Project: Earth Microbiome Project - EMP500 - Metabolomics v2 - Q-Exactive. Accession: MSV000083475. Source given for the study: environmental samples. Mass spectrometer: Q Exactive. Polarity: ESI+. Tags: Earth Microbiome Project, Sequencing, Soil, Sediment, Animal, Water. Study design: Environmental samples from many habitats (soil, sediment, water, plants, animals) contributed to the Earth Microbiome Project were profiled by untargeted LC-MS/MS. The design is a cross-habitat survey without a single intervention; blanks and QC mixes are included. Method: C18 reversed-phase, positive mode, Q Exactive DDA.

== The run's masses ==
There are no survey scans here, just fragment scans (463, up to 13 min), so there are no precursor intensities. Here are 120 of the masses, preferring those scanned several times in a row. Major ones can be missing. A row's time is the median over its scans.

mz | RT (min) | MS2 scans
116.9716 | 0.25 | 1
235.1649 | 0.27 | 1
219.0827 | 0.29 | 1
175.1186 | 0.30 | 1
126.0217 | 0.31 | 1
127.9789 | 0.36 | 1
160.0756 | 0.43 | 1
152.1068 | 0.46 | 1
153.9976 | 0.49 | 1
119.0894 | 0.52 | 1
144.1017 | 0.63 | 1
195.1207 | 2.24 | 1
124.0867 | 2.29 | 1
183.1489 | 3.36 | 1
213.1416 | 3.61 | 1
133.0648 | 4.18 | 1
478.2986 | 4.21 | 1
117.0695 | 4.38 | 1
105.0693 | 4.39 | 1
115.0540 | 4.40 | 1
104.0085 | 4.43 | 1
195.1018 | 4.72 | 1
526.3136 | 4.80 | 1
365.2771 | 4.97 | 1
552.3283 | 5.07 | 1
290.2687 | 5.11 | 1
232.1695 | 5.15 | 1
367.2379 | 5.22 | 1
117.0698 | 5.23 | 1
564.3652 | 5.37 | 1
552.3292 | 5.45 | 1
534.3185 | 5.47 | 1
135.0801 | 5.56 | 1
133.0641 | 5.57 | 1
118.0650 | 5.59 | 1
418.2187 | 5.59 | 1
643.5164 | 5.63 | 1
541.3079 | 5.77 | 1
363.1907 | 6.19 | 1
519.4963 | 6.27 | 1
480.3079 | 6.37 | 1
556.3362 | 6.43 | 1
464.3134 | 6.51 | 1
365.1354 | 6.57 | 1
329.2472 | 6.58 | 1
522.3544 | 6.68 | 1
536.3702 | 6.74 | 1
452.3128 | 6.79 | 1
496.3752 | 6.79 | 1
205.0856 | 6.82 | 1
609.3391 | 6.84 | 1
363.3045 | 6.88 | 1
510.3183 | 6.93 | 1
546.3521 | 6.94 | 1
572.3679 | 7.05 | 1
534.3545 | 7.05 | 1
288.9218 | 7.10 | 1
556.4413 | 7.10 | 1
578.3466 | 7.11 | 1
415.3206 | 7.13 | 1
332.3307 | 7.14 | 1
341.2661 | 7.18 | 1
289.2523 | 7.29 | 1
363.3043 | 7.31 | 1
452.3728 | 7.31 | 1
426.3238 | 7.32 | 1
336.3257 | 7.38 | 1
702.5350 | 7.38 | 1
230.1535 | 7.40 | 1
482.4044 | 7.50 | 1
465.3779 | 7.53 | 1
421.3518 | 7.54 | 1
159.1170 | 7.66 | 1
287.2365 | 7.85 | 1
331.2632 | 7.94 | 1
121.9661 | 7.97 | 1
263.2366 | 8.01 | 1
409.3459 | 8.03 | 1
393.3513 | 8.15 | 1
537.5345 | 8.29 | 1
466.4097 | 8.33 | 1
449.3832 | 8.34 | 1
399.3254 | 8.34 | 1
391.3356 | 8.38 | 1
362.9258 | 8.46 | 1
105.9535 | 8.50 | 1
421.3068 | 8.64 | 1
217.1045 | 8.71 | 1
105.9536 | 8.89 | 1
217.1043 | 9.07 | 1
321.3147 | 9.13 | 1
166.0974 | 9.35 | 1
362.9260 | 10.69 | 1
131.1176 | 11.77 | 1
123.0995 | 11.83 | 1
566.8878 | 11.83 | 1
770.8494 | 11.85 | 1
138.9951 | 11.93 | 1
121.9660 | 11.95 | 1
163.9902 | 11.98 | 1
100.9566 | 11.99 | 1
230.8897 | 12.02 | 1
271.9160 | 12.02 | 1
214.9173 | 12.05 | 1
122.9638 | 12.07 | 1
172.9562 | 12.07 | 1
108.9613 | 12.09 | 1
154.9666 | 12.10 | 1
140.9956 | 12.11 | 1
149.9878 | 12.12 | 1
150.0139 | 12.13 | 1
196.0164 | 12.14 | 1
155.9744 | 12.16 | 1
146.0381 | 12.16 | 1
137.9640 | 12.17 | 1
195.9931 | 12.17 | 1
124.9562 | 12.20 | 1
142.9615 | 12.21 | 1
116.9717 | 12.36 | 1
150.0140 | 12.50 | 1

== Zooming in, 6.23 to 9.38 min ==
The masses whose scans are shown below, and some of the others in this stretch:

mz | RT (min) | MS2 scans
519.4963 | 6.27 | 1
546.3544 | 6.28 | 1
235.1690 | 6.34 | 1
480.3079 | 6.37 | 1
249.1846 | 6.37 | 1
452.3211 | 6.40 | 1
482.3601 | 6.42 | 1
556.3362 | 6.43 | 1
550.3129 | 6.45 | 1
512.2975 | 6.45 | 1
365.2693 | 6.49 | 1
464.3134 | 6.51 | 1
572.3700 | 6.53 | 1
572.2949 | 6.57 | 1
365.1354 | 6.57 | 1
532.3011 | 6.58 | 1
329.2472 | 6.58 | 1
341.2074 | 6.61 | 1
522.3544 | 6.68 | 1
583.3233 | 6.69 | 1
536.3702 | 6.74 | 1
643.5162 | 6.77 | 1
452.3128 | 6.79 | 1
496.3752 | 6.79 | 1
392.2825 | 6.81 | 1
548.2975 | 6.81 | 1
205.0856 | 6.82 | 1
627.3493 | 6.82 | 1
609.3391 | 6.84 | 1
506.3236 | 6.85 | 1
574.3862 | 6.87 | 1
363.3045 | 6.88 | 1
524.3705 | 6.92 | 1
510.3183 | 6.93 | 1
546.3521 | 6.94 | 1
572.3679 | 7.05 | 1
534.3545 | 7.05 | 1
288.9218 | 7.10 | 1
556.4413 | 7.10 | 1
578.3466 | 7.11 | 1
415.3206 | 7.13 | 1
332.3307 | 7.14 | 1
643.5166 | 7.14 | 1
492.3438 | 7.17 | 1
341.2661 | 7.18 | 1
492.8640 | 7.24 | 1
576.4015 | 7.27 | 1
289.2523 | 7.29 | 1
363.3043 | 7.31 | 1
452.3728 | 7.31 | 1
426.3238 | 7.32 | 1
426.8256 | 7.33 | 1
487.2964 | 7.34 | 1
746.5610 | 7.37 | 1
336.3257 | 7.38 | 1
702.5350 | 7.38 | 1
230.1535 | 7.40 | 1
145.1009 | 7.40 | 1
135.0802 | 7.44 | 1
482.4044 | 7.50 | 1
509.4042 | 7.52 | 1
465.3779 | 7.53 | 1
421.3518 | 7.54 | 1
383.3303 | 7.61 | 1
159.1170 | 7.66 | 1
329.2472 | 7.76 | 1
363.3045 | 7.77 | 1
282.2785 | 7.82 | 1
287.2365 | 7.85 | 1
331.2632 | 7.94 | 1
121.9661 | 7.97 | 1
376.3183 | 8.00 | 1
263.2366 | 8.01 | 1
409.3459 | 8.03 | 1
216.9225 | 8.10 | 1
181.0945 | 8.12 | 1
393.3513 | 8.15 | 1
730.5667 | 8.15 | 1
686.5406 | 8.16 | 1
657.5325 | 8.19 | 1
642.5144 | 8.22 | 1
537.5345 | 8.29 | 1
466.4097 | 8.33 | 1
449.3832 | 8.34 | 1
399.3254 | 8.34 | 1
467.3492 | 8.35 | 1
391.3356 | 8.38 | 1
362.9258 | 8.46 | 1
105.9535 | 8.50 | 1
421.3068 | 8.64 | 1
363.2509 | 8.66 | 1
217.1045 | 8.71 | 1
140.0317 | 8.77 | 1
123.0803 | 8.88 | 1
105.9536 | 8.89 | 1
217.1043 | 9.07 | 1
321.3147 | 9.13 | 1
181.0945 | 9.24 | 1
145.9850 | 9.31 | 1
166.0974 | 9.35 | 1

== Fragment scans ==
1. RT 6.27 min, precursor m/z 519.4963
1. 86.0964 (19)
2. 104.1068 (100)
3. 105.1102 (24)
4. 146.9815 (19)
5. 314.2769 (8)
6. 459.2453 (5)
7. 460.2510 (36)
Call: By mass alone: 104.1068 C5H14NO+, 86.0964 C5H12N+.

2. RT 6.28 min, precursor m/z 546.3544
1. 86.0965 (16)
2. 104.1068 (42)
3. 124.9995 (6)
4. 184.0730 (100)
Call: lysophosphatidylcholine; LPC 20:3; C28H52NO7P; [M+H]+.
Peaks:
  m/z 184.0730 C5H15NO4P+
  m/z 124.9995 C2H6O4P+
  m/z 104.1068 C5H14NO+
  m/z 86.0965 C5H12N+

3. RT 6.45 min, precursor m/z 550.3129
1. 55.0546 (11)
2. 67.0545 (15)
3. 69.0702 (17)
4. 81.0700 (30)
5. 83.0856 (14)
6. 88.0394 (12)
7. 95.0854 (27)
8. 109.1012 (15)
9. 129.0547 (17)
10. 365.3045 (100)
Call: Tentatively the lipid LPS 20:2 (C26H48NO9P, [M+H]+).
Peaks:
  m/z 365.3045 C23H41O3+ (loss of C3H8NO6P)
  m/z 129.0547 C6H9O3+
  m/z 109.1012 C8H13+
  m/z 95.0854 C7H11+
  m/z 88.0394 C3H6NO2+
  m/z 83.0856 C6H11+
  m/z 81.0700 C6H9+
  m/z 69.0702 C5H9+
  m/z 67.0545 C5H7+
  m/z 55.0546 C4H7+

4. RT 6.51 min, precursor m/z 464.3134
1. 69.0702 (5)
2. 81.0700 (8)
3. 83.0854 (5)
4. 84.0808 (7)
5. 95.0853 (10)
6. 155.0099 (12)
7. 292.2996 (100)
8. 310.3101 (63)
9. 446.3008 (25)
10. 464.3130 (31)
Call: Tentative: LPE O-18:2 (C23H46NO6P, [M+H]+). Compound class: ether lysophosphatidylethanolamine.
Peaks:
  m/z 464.3130 C23H47NO6P+ (precursor)
  m/z 446.3008 C23H45NO5P+ (loss of H2O)
  m/z 310.3101 C20H40NO+ (loss of C3H7O5P)
  m/z 292.2996 C20H38N+ (loss of C3H9O6P)
  m/z 155.0099 C3H8O5P+
  m/z 95.0853 C7H11+
  m/z 84.0808 C5H10N+
  m/z 83.0854 C6H11+
  m/z 81.0700 C6H9+

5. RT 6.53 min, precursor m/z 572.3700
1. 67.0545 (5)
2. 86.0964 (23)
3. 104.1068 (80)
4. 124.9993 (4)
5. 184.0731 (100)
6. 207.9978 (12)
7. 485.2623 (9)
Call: Level 3: LPC 22:4 | C30H54NO7P | [M+H]+.
Peaks:
  m/z 184.0731 C5H15NO4P+
  m/z 124.9993 C2H6O4P+
  m/z 104.1068 C5H14NO+
  m/z 86.0964 C5H12N+
  m/z 67.0545 C5H7+

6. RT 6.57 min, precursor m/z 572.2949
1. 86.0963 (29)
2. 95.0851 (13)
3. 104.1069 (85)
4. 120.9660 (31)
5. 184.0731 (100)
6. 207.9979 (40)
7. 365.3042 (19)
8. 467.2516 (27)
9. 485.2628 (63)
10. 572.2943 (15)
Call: Best ion formula, uncertain: C26H48NNaO9P+. This ion alone may not settle the call.
Peaks:
  m/z 572.2943 C26H48NNaO9P+ (precursor)
  m/z 485.2628 C23H43NaO7P+ (loss of C3H5NO2)
  m/z 467.2516 C23H41NaO6P+ (loss of C3H7NO3)
  m/z 365.3042 C23H41O3+
  m/z 207.9979 C3H8NNaO6P+
  m/z 104.1069 C5H14NO+
  m/z 95.0851 C7H11+
  m/z 86.0963 C5H12N+

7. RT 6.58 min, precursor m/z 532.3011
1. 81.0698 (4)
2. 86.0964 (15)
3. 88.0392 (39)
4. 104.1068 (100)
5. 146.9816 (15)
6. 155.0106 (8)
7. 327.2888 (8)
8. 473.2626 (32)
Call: By mass alone: 104.1068 C5H14NO+, 88.0392 C3H6NO2+, 86.0964 C5H12N+. Ranked ion formulas (unconfirmed): C24H48NNaO8P+, score 0.18.

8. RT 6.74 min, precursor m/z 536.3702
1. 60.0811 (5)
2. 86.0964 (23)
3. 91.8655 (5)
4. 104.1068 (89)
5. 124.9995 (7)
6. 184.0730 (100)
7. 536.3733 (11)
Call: Level 3: LPC 19:1 | C27H54NO7P | [M+H]+.
Peaks:
  m/z 536.3733 C27H55NO7P+ (precursor)
  m/z 184.0730 C5H15NO4P+
  m/z 124.9995 C2H6O4P+
  m/z 104.1068 C5H14NO+
  m/z 86.0964 C5H12N+
  m/z 60.0811 C3H10N+

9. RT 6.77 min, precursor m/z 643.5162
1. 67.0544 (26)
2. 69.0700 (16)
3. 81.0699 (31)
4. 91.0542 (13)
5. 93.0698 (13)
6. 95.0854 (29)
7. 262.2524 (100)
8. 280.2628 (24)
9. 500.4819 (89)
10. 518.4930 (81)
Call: Best ion formula, uncertain: C36H72N2O5P+.
Candidates for C36H71N2O5P [M+H]+, with the chance of each:
  0.44 CCCCCCCCCC=CCCC=CC(O)C(COP(=O)(O)CCN)NC(=O)CCCCCCCCCCCCCCC
  0.56 not listed
Peaks:
  m/z 518.4930 C34H64NO2+ (loss of C2H8NO3P)
  m/z 500.4819 C34H62NO+
  m/z 280.2628 C18H34NO+
  m/z 262.2524 C18H32N+
  m/z 95.0854 C7H11+
  m/z 93.0698 C7H9+
  m/z 91.0542 C7H7+
  m/z 81.0699 C6H9+
  m/z 69.0700 C5H9+
  m/z 67.0544 C5H7+

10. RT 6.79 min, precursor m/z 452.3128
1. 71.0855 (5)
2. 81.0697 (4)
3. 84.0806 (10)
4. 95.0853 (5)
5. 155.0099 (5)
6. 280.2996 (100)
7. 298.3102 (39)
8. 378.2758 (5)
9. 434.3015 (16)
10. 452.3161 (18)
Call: Tentatively the lipid LPE O-17:1 (C22H46NO6P, [M+H]+).
Peaks:
  m/z 452.3161 C22H47NO6P+ (precursor)
  m/z 434.3015 C22H45NO5P+ (loss of H2O)
  m/z 378.2758 C19H41NO4P+ (loss of C3H6O2)
  m/z 298.3102 C19H40NO+ (loss of C3H7O5P)
  m/z 280.2996 C19H38N+ (loss of C3H9O6P)
  m/z 155.0099 C3H8O5P+
  m/z 95.0853 C7H11+
  m/z 84.0806 C5H10N+
  m/z 81.0697 C6H9+
  m/z 71.0855 C5H11+

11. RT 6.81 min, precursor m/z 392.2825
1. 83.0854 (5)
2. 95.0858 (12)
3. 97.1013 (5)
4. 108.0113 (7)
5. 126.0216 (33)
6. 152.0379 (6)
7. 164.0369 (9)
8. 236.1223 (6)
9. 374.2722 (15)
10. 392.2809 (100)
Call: Composition C20H42NO4S+; not identified further.
Candidates for C20H41NO4S [M+H]+, with the chance of each:
  0.14 CCCCCCCCCCCCCCCC(=O)C(C)NCCS(=O)(=O)O (in silico)
  0.86 not listed
Peaks:
  m/z 392.2809 C20H42NO4S+ (precursor)
  m/z 374.2722 C20H40NO3S+ (loss of H2O)
  m/z 164.0369 C5H10NO3S+
  m/z 152.0379 C4H10NO3S+
  m/z 126.0216 C2H8NO3S+
  m/z 108.0113 C2H6NO2S+
  m/z 97.1013 C7H13+
  m/z 95.0858 C7H11+
  m/z 83.0854 C6H11+

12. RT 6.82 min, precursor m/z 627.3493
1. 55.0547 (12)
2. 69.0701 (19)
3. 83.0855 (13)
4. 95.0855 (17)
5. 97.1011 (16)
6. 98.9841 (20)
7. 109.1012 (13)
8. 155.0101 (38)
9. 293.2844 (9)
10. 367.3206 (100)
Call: Probably LPI 20:1, C29H55O12P, as [M+H]+.
Peaks:
  m/z 367.3206 C23H43O3+
  m/z 293.2844 C20H37O+
  m/z 155.0101 C3H8O5P+
  m/z 109.1012 C8H13+
  m/z 98.9841 H4O4P+
  m/z 97.1011 C7H13+
  m/z 95.0855 C7H11+
  m/z 83.0855 C6H11+
  m/z 69.0701 C5H9+
  m/z 55.0547 C4H7+

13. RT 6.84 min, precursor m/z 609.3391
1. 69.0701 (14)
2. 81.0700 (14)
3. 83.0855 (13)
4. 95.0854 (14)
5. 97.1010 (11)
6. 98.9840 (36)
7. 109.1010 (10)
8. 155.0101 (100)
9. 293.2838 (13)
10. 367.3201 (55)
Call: Comes out with scan 12, and the two masses fit one molecule, C29H55O12P, as [M+H]+ there and [M+H-H2O]+ here. Probably LPI 20:1, C29H55O12P, as [M+H-H2O]+.
Peaks:
  m/z 367.3201 C23H43O3+
  m/z 293.2838 C20H37O+
  m/z 155.0101 C3H8O5P+
  m/z 109.1010 C8H13+
  m/z 98.9840 H4O4P+
  m/z 97.1010 C7H13+
  m/z 95.0854 C7H11+
  m/z 83.0855 C6H11+
  m/z 81.0700 C6H9+
  m/z 69.0701 C5H9+

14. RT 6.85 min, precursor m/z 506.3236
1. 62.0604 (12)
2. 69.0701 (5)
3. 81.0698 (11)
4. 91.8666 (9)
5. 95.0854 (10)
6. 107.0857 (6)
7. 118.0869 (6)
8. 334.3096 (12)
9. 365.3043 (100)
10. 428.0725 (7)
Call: [M+H]+ of LPE 20:2, C25H48NO7P (rule-based lipid annotation).
Peaks:
  m/z 365.3043 C23H41O3+ (loss of C2H8NO4P)
  m/z 334.3096 C22H40NO+ (loss of C3H9O6P)
  m/z 118.0869 C5H12NO2+
  m/z 107.0857 C8H11+
  m/z 95.0854 C7H11+
  m/z 81.0698 C6H9+
  m/z 69.0701 C5H9+
  m/z 62.0604 C2H8NO+

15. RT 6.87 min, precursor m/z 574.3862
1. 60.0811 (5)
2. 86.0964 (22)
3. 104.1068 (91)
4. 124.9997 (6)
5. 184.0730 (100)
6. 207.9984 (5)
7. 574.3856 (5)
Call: Lipid: LPC 22:3 (C30H56NO7P, [M+H]+).
Peaks:
  m/z 574.3856 C30H57NO7P+ (precursor)
  m/z 184.0730 C5H15NO4P+
  m/z 124.9997 C2H6O4P+
  m/z 104.1068 C5H14NO+
  m/z 86.0964 C5H12N+
  m/z 60.0811 C3H10N+

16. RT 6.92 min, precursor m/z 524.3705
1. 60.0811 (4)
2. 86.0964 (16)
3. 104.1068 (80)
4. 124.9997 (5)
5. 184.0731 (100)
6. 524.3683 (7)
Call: [M+H]+ of LPC 18:0, C26H54NO7P (rule-based lipid annotation). The spectrum gives chain length, not branching or attachment site.
Peaks:
  m/z 524.3683 C26H55NO7P+ (precursor)
  m/z 184.0731 C5H15NO4P+
  m/z 124.9997 C2H6O4P+
  m/z 104.1068 C5H14NO+
  m/z 86.0964 C5H12N+
  m/z 60.0811 C3H10N+

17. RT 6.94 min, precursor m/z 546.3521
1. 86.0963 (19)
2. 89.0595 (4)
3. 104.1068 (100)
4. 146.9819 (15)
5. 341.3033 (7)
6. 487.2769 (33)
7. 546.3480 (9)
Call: Elutes with scan 16, and together they fit one molecule, C26H54NO7P, as [M+H]+ there and [M+Na]+ here. Lipid LPC 18:0 (C26H54NO7P, [M+Na]+), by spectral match. Branching and the place of the chain on the backbone are not determined. Compound class: lysophosphatidylcholine.
Peaks:
  m/z 546.3480 C26H54NNaO7P+ (precursor)
  m/z 487.2769 C23H45NaO7P+ (loss of C3H9N)
  m/z 341.3033 C21H41O3+
  m/z 146.9819 C2H5NaO4P+
  m/z 104.1068 C5H14NO+
  m/z 86.0963 C5H12N+

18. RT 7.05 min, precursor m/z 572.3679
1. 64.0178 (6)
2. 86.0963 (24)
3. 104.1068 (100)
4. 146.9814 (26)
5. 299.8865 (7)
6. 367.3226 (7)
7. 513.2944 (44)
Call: C28H56NNaO7P+; most likely C28H56NO7P as [M+Na]+. No structure assigned. Likely class: Glycerophospholipids.
Peaks:
  m/z 513.2944 C25H47NaO7P+ (loss of C3H9N)
  m/z 146.9814 C2H5NaO4P+
  m/z 104.1068 C5H14NO+
  m/z 86.0963 C5H12N+
  m/z 64.0178 C4H2N+

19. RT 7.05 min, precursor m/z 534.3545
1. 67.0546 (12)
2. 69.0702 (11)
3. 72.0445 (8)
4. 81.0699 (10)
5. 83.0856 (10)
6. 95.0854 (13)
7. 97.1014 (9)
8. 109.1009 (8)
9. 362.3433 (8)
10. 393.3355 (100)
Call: Fragments are those of a lysophosphatidylethanolamine. Mass fits LPE 22:2, C27H52NO7P, as [M+H]+. Double-bond position and branching are not determined.
Peaks:
  m/z 393.3355 C25H45O3+ (loss of C2H8NO4P)
  m/z 109.1009 C8H13+
  m/z 97.1014 C7H13+
  m/z 95.0854 C7H11+
  m/z 83.0856 C6H11+
  m/z 81.0699 C6H9+
  m/z 72.0445 C3H6NO+
  m/z 69.0702 C5H9+
  m/z 67.0546 C5H7+

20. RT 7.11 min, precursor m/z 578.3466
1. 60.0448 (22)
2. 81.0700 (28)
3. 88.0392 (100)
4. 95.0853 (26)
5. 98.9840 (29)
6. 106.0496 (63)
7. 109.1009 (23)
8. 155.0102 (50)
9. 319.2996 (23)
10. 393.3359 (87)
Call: Tentatively the lipid LPS 22:2 (C28H52NO9P, [M+H]+).
Peaks:
  m/z 393.3359 C25H45O3+ (loss of C3H8NO6P)
  m/z 319.2996 C22H39O+
  m/z 155.0102 C3H8O5P+
  m/z 109.1009 C8H13+
  m/z 106.0496 C3H8NO3+
  m/z 98.9840 H4O4P+
  m/z 95.0853 C7H11+
  m/z 88.0392 C3H6NO2+
  m/z 81.0700 C6H9+
  m/z 60.0448 C2H6NO+

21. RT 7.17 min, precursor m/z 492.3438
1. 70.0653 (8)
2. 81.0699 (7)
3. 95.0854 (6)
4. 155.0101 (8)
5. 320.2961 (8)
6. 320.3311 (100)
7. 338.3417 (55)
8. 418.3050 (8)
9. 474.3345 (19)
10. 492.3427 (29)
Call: [M+H]+ of LPE O-20:2, C25H50NO6P.
Peaks:
  m/z 492.3427 C25H51NO6P+ (precursor)
  m/z 474.3345 C25H49NO5P+ (loss of H2O)
  m/z 338.3417 C22H44NO+ (loss of C3H7O5P)
  m/z 320.3311 C22H42N+ (loss of C3H9O6P)
  m/z 155.0101 C3H8O5P+
  m/z 95.0854 C7H11+
  m/z 81.0699 C6H9+
  m/z 70.0653 C4H8N+

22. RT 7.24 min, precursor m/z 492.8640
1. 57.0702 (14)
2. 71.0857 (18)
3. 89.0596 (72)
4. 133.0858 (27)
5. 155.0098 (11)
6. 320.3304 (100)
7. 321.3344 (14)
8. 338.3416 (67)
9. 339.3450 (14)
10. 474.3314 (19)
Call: By mass alone: 133.0858 C6H13O3+, 89.0596 C4H9O2+, 71.0857 C5H11+, 57.0702 C4H9+.

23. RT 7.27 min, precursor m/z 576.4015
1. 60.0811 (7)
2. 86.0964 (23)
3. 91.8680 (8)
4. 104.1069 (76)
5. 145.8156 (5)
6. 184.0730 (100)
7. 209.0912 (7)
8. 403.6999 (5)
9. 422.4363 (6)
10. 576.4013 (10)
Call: Fragments are those of a lysophosphatidylcholine. Mass fits LPC 22:2, C30H58NO7P, as [M+H]+.
Peaks:
  m/z 576.4013 C30H59NO7P+ (precursor)
  m/z 422.4363 C28H56NO+ (loss of C2H3O6P)
  m/z 184.0730 C5H15NO4P+
  m/z 104.1069 C5H14NO+
  m/z 86.0964 C5H12N+
  m/z 60.0811 C3H10N+

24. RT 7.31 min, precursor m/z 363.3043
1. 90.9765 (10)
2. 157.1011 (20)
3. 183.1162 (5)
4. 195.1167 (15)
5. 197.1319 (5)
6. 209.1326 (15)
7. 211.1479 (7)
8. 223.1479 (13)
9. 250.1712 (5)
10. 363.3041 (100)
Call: Composition C27H39+; not identified further.
Peaks:
  m/z 363.3041 C27H39+ (precursor)
  m/z 250.1712 C19H22+•
  m/z 223.1479 C17H19+ (loss of C10H20)
  m/z 211.1479 C16H19+ (loss of C11H20)
  m/z 209.1326 C16H17+ (loss of C11H22)
  m/z 197.1319 C15H17+ (loss of C12H22)
  m/z 195.1167 C15H15+ (loss of C12H24)
  m/z 183.1162 C14H15+ (loss of C13H24)
  m/z 157.1011 C12H13+

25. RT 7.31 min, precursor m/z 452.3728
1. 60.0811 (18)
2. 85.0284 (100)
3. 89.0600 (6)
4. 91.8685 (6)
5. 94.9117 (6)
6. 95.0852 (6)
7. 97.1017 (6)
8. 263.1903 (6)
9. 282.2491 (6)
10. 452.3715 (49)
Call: Composition C27H50NO4+; not identified further. Likely class: Fatty Acyls.
Peaks:
  m/z 452.3715 C27H50NO4+ (precursor)
  m/z 97.1017 C7H13+
  m/z 95.0852 C7H11+
  m/z 85.0284 C4H5O2+
  m/z 60.0811 C3H10N+

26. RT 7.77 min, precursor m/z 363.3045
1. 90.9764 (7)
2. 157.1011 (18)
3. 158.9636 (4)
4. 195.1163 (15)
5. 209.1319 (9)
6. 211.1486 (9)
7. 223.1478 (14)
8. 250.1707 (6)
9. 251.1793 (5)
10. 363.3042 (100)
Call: Composition C27H39+; not identified further.
Peaks:
  m/z 363.3042 C27H39+ (precursor)
  m/z 251.1793 C19H23+ (loss of C8H16)
  m/z 250.1707 C19H22+•
  m/z 223.1478 C17H19+ (loss of C10H20)
  m/z 211.1486 C16H19+ (loss of C11H20)
  m/z 209.1319 C16H17+ (loss of C11H22)
  m/z 195.1163 C15H15+ (loss of C12H24)
  m/z 157.1011 C12H13+

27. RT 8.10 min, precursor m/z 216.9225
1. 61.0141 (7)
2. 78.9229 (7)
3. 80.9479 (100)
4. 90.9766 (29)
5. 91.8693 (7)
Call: Reads as inorganic or metal-containing ion.

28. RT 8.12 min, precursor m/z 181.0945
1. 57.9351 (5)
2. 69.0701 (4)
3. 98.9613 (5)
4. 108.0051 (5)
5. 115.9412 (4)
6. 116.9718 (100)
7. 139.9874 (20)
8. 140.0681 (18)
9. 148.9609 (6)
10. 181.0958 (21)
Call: Best ion formula, uncertain: C7H14N2NaO2+. Some main peaks are unassigned, so the spectrum may be mixed.

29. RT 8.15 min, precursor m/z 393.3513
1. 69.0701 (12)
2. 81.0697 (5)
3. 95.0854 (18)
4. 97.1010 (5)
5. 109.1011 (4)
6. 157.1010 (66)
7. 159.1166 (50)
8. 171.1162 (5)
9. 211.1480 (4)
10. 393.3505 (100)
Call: Best ion formula, uncertain: C29H45+. A better scan would help confirm this.
Peaks:
  m/z 393.3505 C29H45+ (precursor)
  m/z 211.1480 C16H19+ (loss of C13H26)
  m/z 171.1162 C13H15+
  m/z 159.1166 C12H15+
  m/z 157.1010 C12H13+
  m/z 109.1011 C8H13+
  m/z 97.1010 C7H13+
  m/z 95.0854 C7H11+
  m/z 81.0697 C6H9+
  m/z 69.0701 C5H9+

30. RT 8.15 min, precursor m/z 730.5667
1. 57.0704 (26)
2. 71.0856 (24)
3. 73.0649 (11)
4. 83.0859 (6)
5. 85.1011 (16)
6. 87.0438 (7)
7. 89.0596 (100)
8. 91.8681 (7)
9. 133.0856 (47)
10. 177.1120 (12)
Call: [M+NH4]+ of C37H76O12; a weak lead is CCCCCCCCCCCCCCCOCCOCCOCCOCCOCCOCCOCCOCCOCCOCCOCCO or something close to it. Likely class: Organooxygen compounds.
Candidates for C37H76O12 [M+NH4]+, with the chance of each:
  0.33 CCCCCCCCCCCCCCCOCCOCCOCCOCCOCCOCCOCCOCCOCCOCCOCCO
  0.67 not listed
Peaks:
  m/z 177.1120 C8H17O4+
  m/z 133.0856 C6H13O3+
  m/z 89.0596 C4H9O2+
  m/z 87.0438 C4H7O2+
  m/z 85.1011 C6H13+
  m/z 83.0859 C6H11+
  m/z 73.0649 C4H9O+
  m/z 71.0856 C5H11+
  m/z 57.0704 C4H9+

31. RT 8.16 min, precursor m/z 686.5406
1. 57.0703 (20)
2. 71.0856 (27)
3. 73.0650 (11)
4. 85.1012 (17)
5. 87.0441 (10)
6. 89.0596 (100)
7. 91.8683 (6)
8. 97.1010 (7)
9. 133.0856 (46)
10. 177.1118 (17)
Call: [M+NH4]+ of C35H72O11; a weak lead is CCCCCCCCCCCCCCCOCCOCCOCCOCCOCCOCCOCCOCCOCCOCCO or something close to it. Likely class: Organooxygen compounds.
Candidates for C35H72O11 [M+NH4]+, with the chance of each:
  0.23 CCCCCCCCCCCCCCCOCCOCCOCCOCCOCCOCCOCCOCCOCCOCCO
  0.77 not listed
Peaks:
  m/z 177.1118 C8H17O4+
  m/z 133.0856 C6H13O3+
  m/z 97.1010 C7H13+
  m/z 89.0596 C4H9O2+
  m/z 87.0441 C4H7O2+
  m/z 85.1012 C6H13+
  m/z 73.0650 C4H9O+
  m/z 71.0856 C5H11+
  m/z 57.0703 C4H9+

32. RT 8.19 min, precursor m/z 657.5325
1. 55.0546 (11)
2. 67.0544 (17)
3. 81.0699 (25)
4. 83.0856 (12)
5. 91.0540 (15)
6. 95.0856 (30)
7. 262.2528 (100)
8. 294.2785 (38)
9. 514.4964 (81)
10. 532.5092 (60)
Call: Best ion formula, uncertain: C37H74N2O5P+.
Candidates for C37H73N2O5P [M+H]+, with the chance of each:
  0.16 CCCCCCCCCC=CCCC=CC(O)C(COP(=O)(O)CCN)NC(=O)CCCCCCCCCCCCCCCC (in silico)
  0.84 not listed
Peaks:
  m/z 532.5092 C35H66NO2+ (loss of C2H8NO3P)
  m/z 514.4964 C35H64NO+
  m/z 294.2785 C19H36NO+
  m/z 262.2528 C18H32N+
  m/z 95.0856 C7H11+
  m/z 91.0540 C7H7+
  m/z 83.0856 C6H11+
  m/z 81.0699 C6H9+
  m/z 67.0544 C5H7+
  m/z 55.0546 C4H7+

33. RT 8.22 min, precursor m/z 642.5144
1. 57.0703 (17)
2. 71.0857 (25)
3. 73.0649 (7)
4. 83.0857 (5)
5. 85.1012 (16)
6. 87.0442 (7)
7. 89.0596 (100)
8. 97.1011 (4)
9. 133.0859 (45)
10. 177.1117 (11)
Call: C33H72NO10+; most likely C33H68O10 as [M+NH4]+. No structure assigned. Likely class: Organooxygen compounds.
Peaks:
  m/z 177.1117 C8H17O4+
  m/z 133.0859 C6H13O3+
  m/z 97.1011 C7H13+
  m/z 89.0596 C4H9O2+
  m/z 87.0442 C4H7O2+
  m/z 85.1012 C6H13+
  m/z 83.0857 C6H11+
  m/z 73.0649 C4H9O+
  m/z 71.0857 C5H11+
  m/z 57.0703 C4H9+

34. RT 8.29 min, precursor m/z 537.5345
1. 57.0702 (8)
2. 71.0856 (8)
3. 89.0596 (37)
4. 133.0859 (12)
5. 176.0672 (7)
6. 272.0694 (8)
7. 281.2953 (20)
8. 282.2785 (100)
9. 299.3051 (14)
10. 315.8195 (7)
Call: [M+H]+ of C34H68N2O2; a weak lead is N-[2-(hexadecanoylamino)ethyl]hexadecanamide, CCCCCCCCCCCCCCCC(=O)NCCNC(=O)CCCCCCCCCCCCCCC or something close to it.
Candidates for C34H68N2O2 [M+H]+, with the chance of each:
  0.39 N-[2-(hexadecanoylamino)ethyl]hexadecanamide, CCCCCCCCCCCCCCCC(=O)NCCNC(=O)CCCCCCCCCCCCCCC
  0.05 2-hexyl-N-[2-(2-hexyldecanoylamino)ethyl]decanamide, CCCCCCCCC(CCCCCC)C(=O)NCCNC(=O)C(CCCCCC)CCCCCCCC
  0.56 not listed
Peaks:
  m/z 299.3051 C18H39N2O+
  m/z 282.2785 C18H36NO+
  m/z 281.2953 C18H37N2+
  m/z 71.0856 C5H11+
  m/z 57.0702 C4H9+

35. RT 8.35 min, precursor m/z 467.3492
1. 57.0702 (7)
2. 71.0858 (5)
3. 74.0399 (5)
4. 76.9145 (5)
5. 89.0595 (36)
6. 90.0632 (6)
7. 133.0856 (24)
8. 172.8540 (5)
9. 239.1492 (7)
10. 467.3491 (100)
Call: C29H48NaO3+; most likely C29H48O3 as [M+Na]+. No structure assigned. Likely class: Steroids and steroid derivatives. This ion alone may not settle the call.
Peaks:
  m/z 467.3491 C29H48NaO3+ (precursor)
  m/z 71.0858 C5H11+
  m/z 57.0702 C4H9+

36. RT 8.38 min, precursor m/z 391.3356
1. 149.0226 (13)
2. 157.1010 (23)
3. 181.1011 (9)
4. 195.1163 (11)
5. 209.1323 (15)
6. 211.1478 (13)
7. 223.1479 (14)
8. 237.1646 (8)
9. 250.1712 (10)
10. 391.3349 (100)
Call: Best ion formula, uncertain: C29H43+.
Peaks:
  m/z 391.3349 C29H43+ (precursor)
  m/z 250.1712 C19H22+•
  m/z 223.1479 C17H19+ (loss of C12H24)
  m/z 211.1478 C16H19+ (loss of C13H24)
  m/z 209.1323 C16H17+ (loss of C13H26)
  m/z 195.1163 C15H15+ (loss of C14H28)
  m/z 181.1011 C14H13+
  m/z 157.1010 C12H13+

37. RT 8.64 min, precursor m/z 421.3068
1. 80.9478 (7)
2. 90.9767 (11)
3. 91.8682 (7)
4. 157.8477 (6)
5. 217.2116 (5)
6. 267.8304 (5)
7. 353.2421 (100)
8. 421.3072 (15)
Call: Composition C27H42NaO2+; not identified further. This ion alone may not settle the call.

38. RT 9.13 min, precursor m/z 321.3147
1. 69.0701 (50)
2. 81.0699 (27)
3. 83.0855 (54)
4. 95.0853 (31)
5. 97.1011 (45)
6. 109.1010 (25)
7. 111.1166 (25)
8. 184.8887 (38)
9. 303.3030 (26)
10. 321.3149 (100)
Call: Composition C22H41O+; not identified further. Likely class: Fatty Acyls.
Peaks:
  m/z 321.3149 C22H41O+ (precursor)
  m/z 303.3030 C22H39+ (loss of H2O)
  m/z 111.1166 C8H15+
  m/z 109.1010 C8H13+
  m/z 97.1011 C7H13+
  m/z 95.0853 C7H11+
  m/z 83.0855 C6H11+
  m/z 81.0699 C6H9+
  m/z 69.0701 C5H9+

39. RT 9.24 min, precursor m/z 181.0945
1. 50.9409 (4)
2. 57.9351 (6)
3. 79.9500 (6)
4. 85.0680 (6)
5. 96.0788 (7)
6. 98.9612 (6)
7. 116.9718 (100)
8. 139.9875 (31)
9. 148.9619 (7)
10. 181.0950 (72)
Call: Best ion formula, uncertain: C7H14N2NaO2+. Some main peaks are unassigned, so the spectrum may be mixed.

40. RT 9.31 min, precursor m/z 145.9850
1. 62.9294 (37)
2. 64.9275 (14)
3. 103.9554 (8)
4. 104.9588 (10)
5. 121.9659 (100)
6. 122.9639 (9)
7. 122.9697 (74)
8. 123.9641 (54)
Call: Reads as inorganic or metal-containing ion.

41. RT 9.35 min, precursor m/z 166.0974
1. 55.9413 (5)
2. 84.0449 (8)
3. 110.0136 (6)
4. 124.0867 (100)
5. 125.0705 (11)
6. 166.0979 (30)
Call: C8H12N3O+; most likely C8H11N3O as [M+H]+. No structure assigned.
Candidates for C8H11N3O [M+H]+, with the chance of each:
  0.06 CC(=O)Nc1ccc(C)c(N)n1 (in silico)
  0.03 CC(=O)Nc1nc(N)ccc1C (in silico)
  0.03 CC(=O)Nc1cc(C)cc(N)n1 (in silico)
  0.88 not listed
Peaks:
  m/z 166.0979 C8H12N3O+ (precursor)
  m/z 125.0705 C6H9N2O+ (loss of C2H3N)
  m/z 124.0867 C6H10N3+ (loss of C2H2O)
  m/z 84.0449 C4H6NO+ (loss of C4H6N2)

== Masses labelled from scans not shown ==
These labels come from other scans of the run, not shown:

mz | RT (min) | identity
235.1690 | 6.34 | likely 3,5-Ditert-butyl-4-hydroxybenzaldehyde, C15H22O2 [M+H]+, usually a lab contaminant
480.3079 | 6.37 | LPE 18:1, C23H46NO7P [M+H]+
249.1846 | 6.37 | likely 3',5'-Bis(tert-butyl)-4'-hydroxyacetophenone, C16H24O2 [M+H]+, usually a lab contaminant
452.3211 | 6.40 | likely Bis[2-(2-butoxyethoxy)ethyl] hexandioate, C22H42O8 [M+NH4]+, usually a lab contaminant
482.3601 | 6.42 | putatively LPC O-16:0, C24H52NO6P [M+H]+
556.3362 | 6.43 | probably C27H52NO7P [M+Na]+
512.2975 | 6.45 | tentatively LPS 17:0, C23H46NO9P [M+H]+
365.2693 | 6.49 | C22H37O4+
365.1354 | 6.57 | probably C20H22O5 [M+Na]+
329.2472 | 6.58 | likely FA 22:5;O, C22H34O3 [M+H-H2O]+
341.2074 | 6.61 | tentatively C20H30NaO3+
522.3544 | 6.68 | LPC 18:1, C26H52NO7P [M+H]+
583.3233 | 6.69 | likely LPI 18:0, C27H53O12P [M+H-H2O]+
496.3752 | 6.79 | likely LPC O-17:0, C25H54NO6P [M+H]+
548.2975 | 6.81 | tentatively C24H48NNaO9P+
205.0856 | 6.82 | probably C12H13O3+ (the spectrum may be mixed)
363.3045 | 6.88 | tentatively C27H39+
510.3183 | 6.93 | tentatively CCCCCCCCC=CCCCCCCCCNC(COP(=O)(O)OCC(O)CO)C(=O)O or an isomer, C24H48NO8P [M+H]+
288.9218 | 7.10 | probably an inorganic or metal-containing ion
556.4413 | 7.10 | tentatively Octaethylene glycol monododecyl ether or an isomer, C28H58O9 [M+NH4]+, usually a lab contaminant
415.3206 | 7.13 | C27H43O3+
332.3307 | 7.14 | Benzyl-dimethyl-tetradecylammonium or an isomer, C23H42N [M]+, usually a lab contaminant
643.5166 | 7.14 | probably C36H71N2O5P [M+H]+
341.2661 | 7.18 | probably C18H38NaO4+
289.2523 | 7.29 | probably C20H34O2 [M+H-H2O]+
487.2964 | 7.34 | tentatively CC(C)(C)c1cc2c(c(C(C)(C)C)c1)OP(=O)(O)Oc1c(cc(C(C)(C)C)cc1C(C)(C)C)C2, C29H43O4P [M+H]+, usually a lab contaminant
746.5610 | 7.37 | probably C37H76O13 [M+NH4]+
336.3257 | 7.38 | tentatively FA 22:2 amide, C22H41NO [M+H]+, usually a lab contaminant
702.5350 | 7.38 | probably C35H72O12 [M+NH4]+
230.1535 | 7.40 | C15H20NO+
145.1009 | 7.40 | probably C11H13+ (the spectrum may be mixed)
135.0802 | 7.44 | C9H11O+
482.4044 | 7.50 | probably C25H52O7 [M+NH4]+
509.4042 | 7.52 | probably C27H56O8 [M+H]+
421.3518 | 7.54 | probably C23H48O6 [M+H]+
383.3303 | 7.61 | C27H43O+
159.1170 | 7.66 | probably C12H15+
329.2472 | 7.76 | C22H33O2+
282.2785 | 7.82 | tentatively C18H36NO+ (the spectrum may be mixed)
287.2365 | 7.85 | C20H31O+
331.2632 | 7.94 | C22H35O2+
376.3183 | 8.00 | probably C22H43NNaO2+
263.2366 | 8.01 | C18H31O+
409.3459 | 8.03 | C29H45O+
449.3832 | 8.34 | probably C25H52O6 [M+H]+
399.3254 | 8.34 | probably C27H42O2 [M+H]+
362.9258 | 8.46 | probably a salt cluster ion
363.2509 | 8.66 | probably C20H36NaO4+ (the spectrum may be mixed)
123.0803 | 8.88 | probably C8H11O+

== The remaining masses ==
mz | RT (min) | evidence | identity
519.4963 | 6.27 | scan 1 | not assigned
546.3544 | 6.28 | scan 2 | LPC 20:3, C28H52NO7P [M+H]+
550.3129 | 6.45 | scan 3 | tentatively LPS 20:2, C26H48NO9P [M+H]+
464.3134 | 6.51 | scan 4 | tentatively LPE O-18:2 or an isomer, C23H46NO6P [M+H]+
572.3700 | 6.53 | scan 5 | LPC 22:4, C30H54NO7P [M+H]+
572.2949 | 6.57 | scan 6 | tentatively C26H48NNaO9P+
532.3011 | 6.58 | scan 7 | not assigned
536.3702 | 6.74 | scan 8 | LPC 19:1, C27H54NO7P [M+H]+
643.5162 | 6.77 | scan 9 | tentatively C36H72N2O5P+
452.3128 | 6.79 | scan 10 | tentatively LPE O-17:1, C22H46NO6P [M+H]+
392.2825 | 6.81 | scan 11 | C20H42NO4S+
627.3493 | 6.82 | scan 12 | likely LPI 20:1, C29H55O12P [M+H]+
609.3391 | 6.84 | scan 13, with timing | probably [M+H-H2O]+ of the molecule that gives 627.3493 (likely LPI 20:1)
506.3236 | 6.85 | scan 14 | LPE 20:2, C25H48NO7P [M+H]+
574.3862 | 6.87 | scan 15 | LPC 22:3, C30H56NO7P [M+H]+
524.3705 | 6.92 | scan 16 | LPC 18:0, C26H54NO7P [M+H]+
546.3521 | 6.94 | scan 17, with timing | probably [M+Na]+ of the molecule that gives 524.3705 (LPC 18:0)
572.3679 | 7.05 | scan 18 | probably C28H56NO7P [M+Na]+
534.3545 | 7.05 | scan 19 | LPE 22:2, C27H52NO7P [M+H]+
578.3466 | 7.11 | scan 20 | tentatively LPS 22:2, C28H52NO9P [M+H]+
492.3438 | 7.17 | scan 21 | LPE O-20:2, C25H50NO6P [M+H]+
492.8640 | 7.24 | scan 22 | not assigned
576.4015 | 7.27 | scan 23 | LPC 22:2, C30H58NO7P [M+H]+
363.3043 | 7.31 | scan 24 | C27H39+
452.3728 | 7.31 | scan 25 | C27H50NO4+
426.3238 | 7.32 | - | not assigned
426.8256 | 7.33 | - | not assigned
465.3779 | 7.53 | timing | probably [M+H]+ of the molecule that gives 482.4044 (C25H52O7)
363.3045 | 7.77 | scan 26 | C27H39+
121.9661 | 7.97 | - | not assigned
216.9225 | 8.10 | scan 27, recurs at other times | probably an inorganic or metal-containing ion (perhaps background, or a peak's tail)
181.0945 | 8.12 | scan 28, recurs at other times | tentatively C7H14N2NaO2+ (the spectrum may be mixed) (perhaps background, or a peak's tail)
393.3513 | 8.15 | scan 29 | tentatively C29H45+
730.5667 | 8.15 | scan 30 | tentatively CCCCCCCCCCCCCCCOCCOCCOCCOCCOCCOCCOCCOCCOCCOCCOCCO or an isomer, C37H76O12 [M+NH4]+, usually a lab contaminant
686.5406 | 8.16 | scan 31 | tentatively CCCCCCCCCCCCCCCOCCOCCOCCOCCOCCOCCOCCOCCOCCOCCO or an isomer, C35H72O11 [M+NH4]+, usually a lab contaminant
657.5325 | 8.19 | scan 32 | tentatively C37H74N2O5P+
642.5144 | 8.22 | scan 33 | probably C33H68O10 [M+NH4]+
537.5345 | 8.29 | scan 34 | tentatively N-[2-(hexadecanoylamino)ethyl]hexadecanamide or an isomer, C34H68N2O2 [M+H]+, usually a lab contaminant
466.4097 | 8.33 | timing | probably [M+NH4]+ of the molecule that gives 449.3832 (C25H52O6)
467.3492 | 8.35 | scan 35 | probably C29H48O3 [M+Na]+
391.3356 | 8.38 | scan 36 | tentatively C29H43+
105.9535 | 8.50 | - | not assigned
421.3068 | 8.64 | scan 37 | probably C27H42NaO2+
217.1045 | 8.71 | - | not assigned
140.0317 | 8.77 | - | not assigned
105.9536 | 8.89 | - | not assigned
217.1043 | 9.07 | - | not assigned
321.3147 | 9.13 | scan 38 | C22H41O+
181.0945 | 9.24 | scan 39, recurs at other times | tentatively C7H14N2NaO2+ (the spectrum may be mixed) (perhaps background, or a peak's tail)
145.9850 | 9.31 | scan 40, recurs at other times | probably an inorganic or metal-containing ion (perhaps background, or a peak's tail)
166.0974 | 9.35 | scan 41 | probably C8H11N3O [M+H]+

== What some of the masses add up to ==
- At 6.82 min, 2 masses probably come from one molecule, likely LPI 20:1 (C29H55O12P): 627.3493 [M+H]+ and 609.3391 [M+H-H2O]+.
- At 6.92 min, 2 masses probably come from one molecule, LPC 18:0 (C26H54NO7P): 524.3705 [M+H]+ and 546.3521 [M+Na]+.
- At 7.50 min, 2 masses probably come from one molecule, C25H52O7: 482.4044 [M+NH4]+ and 465.3779 [M+H]+.
- At 8.34 min, 2 masses probably come from one molecule, C25H52O6: 449.3832 [M+H]+ and 466.4097 [M+NH4]+.